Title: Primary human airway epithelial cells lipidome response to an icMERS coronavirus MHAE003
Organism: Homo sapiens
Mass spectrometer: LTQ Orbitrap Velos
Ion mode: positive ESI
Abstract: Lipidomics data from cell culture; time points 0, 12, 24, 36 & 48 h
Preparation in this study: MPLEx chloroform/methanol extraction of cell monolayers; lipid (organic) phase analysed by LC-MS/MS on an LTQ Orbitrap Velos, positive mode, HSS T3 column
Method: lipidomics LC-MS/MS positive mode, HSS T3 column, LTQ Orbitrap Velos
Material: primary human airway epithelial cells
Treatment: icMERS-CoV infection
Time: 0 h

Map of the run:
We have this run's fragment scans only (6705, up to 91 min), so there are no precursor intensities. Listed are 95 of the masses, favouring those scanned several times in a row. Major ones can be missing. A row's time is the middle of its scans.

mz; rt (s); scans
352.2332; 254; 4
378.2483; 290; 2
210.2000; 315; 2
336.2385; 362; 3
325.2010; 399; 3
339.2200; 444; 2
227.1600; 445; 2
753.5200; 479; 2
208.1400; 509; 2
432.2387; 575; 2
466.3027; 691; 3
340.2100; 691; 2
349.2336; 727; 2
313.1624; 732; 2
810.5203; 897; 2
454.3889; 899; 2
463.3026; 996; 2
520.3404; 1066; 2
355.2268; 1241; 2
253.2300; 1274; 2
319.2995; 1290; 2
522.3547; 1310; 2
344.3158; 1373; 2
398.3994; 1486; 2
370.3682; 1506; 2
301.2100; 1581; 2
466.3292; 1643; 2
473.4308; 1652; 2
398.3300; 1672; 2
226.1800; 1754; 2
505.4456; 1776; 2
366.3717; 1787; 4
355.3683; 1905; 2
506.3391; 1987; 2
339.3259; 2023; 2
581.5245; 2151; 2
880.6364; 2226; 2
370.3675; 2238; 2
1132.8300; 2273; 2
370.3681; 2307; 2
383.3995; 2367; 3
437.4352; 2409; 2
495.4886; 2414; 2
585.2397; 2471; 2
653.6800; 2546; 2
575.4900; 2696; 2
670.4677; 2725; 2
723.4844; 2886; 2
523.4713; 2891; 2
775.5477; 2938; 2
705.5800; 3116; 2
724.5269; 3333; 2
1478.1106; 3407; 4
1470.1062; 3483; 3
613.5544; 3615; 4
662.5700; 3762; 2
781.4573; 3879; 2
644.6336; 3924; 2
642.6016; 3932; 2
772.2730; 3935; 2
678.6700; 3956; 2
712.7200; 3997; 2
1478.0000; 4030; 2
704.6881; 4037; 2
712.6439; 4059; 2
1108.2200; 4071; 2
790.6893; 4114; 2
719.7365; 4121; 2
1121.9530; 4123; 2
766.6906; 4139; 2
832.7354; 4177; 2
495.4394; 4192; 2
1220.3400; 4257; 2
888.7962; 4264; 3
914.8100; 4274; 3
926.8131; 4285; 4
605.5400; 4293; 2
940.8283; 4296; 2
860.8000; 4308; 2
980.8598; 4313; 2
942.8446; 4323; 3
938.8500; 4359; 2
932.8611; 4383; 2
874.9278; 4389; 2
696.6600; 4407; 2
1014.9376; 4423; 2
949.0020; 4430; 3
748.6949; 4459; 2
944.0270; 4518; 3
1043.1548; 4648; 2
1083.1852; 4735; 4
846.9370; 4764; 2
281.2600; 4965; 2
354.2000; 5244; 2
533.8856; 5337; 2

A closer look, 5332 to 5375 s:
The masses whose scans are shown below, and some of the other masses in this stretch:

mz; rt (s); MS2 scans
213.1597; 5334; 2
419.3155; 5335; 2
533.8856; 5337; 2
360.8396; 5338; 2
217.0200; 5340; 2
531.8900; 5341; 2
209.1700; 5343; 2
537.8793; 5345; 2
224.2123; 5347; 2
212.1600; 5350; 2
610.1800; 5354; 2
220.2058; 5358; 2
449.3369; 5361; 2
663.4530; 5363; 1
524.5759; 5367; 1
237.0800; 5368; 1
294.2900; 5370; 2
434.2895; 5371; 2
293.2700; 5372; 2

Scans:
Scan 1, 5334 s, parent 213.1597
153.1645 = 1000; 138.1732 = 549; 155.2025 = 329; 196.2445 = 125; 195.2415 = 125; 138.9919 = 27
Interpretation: Ion formula probably C11H21N2O2+. Some main peaks are unassigned, so the spectrum may be mixed.

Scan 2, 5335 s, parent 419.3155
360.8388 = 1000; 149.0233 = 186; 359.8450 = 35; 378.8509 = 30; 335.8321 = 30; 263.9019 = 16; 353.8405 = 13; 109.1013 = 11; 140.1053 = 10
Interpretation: Ion formula probably C26H43O4+. This scan alone may not settle the call. Some main peaks are unassigned, so the spectrum may be mixed.

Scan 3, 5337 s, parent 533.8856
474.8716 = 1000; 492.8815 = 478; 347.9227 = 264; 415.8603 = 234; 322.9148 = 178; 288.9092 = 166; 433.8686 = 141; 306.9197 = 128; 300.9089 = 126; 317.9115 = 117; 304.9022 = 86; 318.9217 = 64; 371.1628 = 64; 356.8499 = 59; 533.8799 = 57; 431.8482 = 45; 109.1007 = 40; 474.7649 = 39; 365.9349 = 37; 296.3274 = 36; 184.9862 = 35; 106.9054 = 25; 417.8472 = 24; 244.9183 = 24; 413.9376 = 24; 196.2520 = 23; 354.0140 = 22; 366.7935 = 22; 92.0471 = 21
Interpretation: Reads as inorganic or metal-containing ion. Estimated probability 0.80.

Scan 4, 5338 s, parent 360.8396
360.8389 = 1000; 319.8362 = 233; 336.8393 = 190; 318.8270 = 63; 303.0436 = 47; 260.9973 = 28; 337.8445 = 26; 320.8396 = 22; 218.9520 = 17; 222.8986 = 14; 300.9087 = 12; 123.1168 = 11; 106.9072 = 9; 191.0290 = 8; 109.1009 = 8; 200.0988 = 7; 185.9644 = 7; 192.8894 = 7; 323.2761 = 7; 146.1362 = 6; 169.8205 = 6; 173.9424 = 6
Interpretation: Reads as inorganic or metal-containing ion. Estimated probability 0.80.

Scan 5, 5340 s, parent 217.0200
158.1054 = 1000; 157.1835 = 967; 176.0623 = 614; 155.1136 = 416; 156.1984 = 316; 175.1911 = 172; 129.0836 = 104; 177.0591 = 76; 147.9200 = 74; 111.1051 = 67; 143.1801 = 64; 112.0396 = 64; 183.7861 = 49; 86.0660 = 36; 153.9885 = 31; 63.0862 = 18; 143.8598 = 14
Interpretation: Unassigned.

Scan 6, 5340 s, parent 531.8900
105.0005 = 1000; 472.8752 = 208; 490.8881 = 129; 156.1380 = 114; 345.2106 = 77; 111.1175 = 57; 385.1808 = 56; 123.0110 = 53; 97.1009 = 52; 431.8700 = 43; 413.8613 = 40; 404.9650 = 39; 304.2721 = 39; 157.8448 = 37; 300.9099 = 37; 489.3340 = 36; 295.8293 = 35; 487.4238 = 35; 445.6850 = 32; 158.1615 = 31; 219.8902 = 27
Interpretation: Low-mass fragments fit 111.1175 C8H15+, 97.1009 C7H13+.

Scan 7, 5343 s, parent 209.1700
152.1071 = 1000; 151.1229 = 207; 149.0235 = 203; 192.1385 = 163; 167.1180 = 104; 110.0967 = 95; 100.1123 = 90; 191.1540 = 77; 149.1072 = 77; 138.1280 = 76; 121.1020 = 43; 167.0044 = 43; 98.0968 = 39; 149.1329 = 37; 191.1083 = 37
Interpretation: No confident match or formula.

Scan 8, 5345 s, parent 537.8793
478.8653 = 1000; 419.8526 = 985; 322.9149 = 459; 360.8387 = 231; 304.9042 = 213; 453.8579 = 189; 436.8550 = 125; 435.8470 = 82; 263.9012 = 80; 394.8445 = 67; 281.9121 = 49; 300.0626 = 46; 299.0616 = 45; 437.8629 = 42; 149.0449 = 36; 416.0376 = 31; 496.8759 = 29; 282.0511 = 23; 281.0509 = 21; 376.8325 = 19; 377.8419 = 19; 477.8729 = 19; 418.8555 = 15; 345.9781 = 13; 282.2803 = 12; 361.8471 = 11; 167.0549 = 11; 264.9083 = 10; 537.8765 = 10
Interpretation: Reads as inorganic or metal-containing ion. Estimated probability 0.80.

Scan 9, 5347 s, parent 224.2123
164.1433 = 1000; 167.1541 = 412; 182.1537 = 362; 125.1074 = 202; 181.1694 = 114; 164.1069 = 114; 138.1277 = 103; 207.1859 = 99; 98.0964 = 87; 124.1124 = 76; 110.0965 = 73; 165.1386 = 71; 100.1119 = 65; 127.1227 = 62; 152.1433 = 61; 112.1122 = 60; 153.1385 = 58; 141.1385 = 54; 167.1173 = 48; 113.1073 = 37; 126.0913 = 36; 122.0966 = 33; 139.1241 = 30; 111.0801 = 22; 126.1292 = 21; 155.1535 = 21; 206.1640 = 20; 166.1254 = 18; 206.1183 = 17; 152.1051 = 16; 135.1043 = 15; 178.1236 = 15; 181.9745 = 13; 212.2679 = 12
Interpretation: Ion C13H26N3+, likely [M+H]+ of C13H25N3; structure open. Estimated probability 0.87.
Peaks: 98.0964 = C6H12N+; 100.1119 = C6H14N+; 110.0965 = C7H12N+; 112.1122 = C7H14N+; 124.1124 = C8H14N+; 125.1074 = C7H13N2+ (C6H13N lost); 127.1227 = C7H15N2+ (C6H11N lost); 138.1277 = C9H16N+ (C4H10N2 lost); 141.1385 = C8H17N2+ (C5H9N lost); 152.1433 = C10H18N+ (C3H8N2 lost); 153.1385 = C9H17N2+ (C4H9N lost); 164.1433 = C11H18N+ (C2H8N2 lost); 165.1386 = C10H17N2+ (C3H9N lost); 167.1541 = C10H19N2+ (C3H7N lost); 181.1694 = C11H21N2+ (C2H5N lost); 207.1859 = C13H23N2+ (NH3 lost)
Possible structures for C13H25N3 [M+H]+ (probability): CC(C)C1N2CC3(C)CN1CC(C)(C2)C3N, p=0.11; something else, p=0.89

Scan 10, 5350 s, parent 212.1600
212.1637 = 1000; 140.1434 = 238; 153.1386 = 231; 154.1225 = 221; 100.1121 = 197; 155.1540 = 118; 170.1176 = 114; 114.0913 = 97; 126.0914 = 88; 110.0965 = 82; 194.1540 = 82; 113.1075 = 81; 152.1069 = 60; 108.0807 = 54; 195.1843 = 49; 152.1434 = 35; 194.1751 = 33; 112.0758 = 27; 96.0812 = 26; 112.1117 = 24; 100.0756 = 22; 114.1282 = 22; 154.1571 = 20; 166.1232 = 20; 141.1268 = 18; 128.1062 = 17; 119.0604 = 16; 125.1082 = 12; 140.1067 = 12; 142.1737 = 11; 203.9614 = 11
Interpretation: Unassigned.

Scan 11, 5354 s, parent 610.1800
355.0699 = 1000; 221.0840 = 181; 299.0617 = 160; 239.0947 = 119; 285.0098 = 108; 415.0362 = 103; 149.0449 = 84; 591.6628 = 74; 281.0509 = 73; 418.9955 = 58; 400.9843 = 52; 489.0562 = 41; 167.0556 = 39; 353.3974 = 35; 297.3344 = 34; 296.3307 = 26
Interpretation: Reads as siloxane background ion. This scan alone may not settle the call. Estimated probability 0.90.

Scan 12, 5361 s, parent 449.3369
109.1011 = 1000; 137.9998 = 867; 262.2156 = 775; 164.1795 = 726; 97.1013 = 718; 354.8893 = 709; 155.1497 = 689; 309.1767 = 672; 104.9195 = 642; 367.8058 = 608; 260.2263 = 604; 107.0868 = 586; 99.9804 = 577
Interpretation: Ion formula probably C26H45N2O4+.

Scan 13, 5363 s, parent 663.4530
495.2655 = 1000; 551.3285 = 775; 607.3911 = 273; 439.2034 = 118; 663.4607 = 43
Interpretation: [M+H]+ of C42H63O4P, probably Tris(2,4-di-tert-butylphenyl)phosphate, CC(C)(C)c1ccc(OP(=O)(Oc2ccc(C(C)(C)C)cc2C(C)(C)C)Oc2ccc(C(C)(C)C)cc2C(C)(C)C)c(C(C)(C)C)c1. Estimated probability 0.80. Likely class: Organic phosphoric acids and derivatives.
Peaks: 439.2034 = C26H32O4P+; 495.2655 = C30H40O4P+; 551.3285 = C34H48O4P+; 607.3911 = C38H56O4P+ (C4H8 lost); 663.4607 = C42H64O4P+ precursor
Possible structures for C42H63O4P [M+H]+ (probability): Tris(2,4-di-tert-butylphenyl)phosphate, CC(C)(C)c1ccc(OP(=O)(Oc2ccc(C(C)(C)C)cc2C(C)(C)C)Oc2ccc(C(C)(C)C)cc2C(C)(C)C)c(C(C)(C)C)c1, p=0.80; tris(3,5-ditert-butylphenyl) phosphate, CC(C)(C)c1cc(OP(=O)(Oc2cc(C(C)(C)C)cc(C(C)(C)C)c2)Oc2cc(C(C)(C)C)cc(C(C)(C)C)c2)cc(C(C)(C)C)c1, p=0.04; something else, p=0.16

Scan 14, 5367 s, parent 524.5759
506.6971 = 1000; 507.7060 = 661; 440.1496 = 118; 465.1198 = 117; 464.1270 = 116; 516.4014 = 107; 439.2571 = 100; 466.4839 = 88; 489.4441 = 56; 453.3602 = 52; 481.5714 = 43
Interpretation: Ion formula probably C35H74NO+. This scan alone may not settle the call.

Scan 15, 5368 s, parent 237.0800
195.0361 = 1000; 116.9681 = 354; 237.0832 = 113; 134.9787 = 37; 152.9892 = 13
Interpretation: Reads as inorganic or metal-containing ion. Estimated probability 0.93.

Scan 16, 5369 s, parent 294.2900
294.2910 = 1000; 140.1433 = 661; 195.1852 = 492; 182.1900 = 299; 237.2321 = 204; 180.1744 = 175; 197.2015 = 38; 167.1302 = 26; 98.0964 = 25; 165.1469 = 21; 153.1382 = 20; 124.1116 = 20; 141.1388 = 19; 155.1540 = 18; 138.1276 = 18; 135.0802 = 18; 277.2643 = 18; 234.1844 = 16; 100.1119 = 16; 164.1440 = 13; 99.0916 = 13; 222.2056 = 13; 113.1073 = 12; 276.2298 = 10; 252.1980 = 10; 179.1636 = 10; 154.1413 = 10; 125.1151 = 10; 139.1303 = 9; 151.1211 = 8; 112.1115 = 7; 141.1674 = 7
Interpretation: Ion C18H36N3+, likely [M+H]+ of C18H35N3; structure open. Estimated probability 0.87.
Peaks: 140.1433 = C9H18N+; 180.1744 = C12H22N+; 182.1900 = C12H24N+; 195.1852 = C12H23N2+ (C6H13N lost); 197.2015 = C12H25N2+ (C6H11N lost); 237.2321 = C15H29N2+ (C3H7N lost); 294.2910 = C18H36N3+ precursor

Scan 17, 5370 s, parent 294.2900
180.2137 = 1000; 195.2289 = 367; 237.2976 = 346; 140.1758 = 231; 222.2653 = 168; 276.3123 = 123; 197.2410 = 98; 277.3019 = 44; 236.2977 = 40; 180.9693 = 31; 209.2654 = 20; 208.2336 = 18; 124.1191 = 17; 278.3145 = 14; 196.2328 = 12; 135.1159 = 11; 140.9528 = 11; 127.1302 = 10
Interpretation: Composition C18H36N3+; not identified further. This scan alone may not settle the call. Some main peaks are unassigned, so the spectrum may be mixed.

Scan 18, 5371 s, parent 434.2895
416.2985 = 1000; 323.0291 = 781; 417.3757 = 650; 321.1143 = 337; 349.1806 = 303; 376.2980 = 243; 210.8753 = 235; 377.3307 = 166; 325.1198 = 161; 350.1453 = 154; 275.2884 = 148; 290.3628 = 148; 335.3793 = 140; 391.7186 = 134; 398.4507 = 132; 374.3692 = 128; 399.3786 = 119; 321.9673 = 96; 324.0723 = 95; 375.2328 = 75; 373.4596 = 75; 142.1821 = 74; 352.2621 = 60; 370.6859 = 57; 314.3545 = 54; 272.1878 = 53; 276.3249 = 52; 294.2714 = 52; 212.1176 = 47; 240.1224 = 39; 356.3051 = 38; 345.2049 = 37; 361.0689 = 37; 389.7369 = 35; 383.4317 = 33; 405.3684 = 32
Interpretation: Ion formula probably C25H40NO5+. Some main peaks are unassigned, so the spectrum may be mixed.

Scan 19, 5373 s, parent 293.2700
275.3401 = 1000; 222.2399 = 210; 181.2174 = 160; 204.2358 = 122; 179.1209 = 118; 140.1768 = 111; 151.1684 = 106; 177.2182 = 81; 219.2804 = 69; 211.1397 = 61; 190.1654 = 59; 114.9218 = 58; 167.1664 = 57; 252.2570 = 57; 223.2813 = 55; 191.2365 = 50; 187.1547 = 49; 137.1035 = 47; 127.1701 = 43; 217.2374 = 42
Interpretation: Composition C17H33N4+; not identified further. This scan alone may not settle the call. Some main peaks are unassigned, so the spectrum may be mixed.

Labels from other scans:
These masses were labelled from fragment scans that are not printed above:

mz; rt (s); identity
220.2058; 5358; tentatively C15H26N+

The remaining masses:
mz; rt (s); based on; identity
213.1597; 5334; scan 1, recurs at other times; tentatively C11H21N2O2+ (the spectrum may be mixed) (perhaps background, or a peak's tail)
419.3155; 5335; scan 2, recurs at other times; tentatively C26H43O4+ (the spectrum may be mixed) (perhaps background, or a peak's tail)
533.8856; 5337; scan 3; probably an inorganic or metal-containing ion
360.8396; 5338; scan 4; probably an inorganic or metal-containing ion
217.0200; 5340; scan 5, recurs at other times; unknown (perhaps background, or a peak's tail)
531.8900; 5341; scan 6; unknown
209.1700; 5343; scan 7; unknown
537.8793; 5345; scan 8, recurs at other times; probably an inorganic or metal-containing ion (perhaps background, or a peak's tail)
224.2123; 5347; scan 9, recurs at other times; probably C13H25N3 [M+H]+ (perhaps background, or a peak's tail)
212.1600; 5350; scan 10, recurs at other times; unknown (perhaps background, or a peak's tail)
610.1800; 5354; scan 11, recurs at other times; probably a siloxane background ion (perhaps background, or a peak's tail)
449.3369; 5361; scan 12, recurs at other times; tentatively C26H45N2O4+ (perhaps background, or a peak's tail)
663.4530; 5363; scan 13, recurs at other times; likely Tris(2,4-di-tert-butylphenyl)phosphate, C42H63O4P [M+H]+, usually a lab contaminant (perhaps background, or a peak's tail)
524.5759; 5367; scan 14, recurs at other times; tentatively C35H74NO+ (perhaps background, or a peak's tail)
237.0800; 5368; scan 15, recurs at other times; probably an inorganic or metal-containing ion (perhaps background, or a peak's tail)
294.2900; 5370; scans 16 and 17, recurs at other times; probably C18H35N3 [M+H]+ (perhaps background, or a peak's tail)
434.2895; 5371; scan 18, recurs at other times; tentatively C25H40NO5+ (the spectrum may be mixed) (perhaps background, or a peak's tail)
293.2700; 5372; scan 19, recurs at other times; probably C17H33N4+ (the spectrum may be mixed) (perhaps background, or a peak's tail)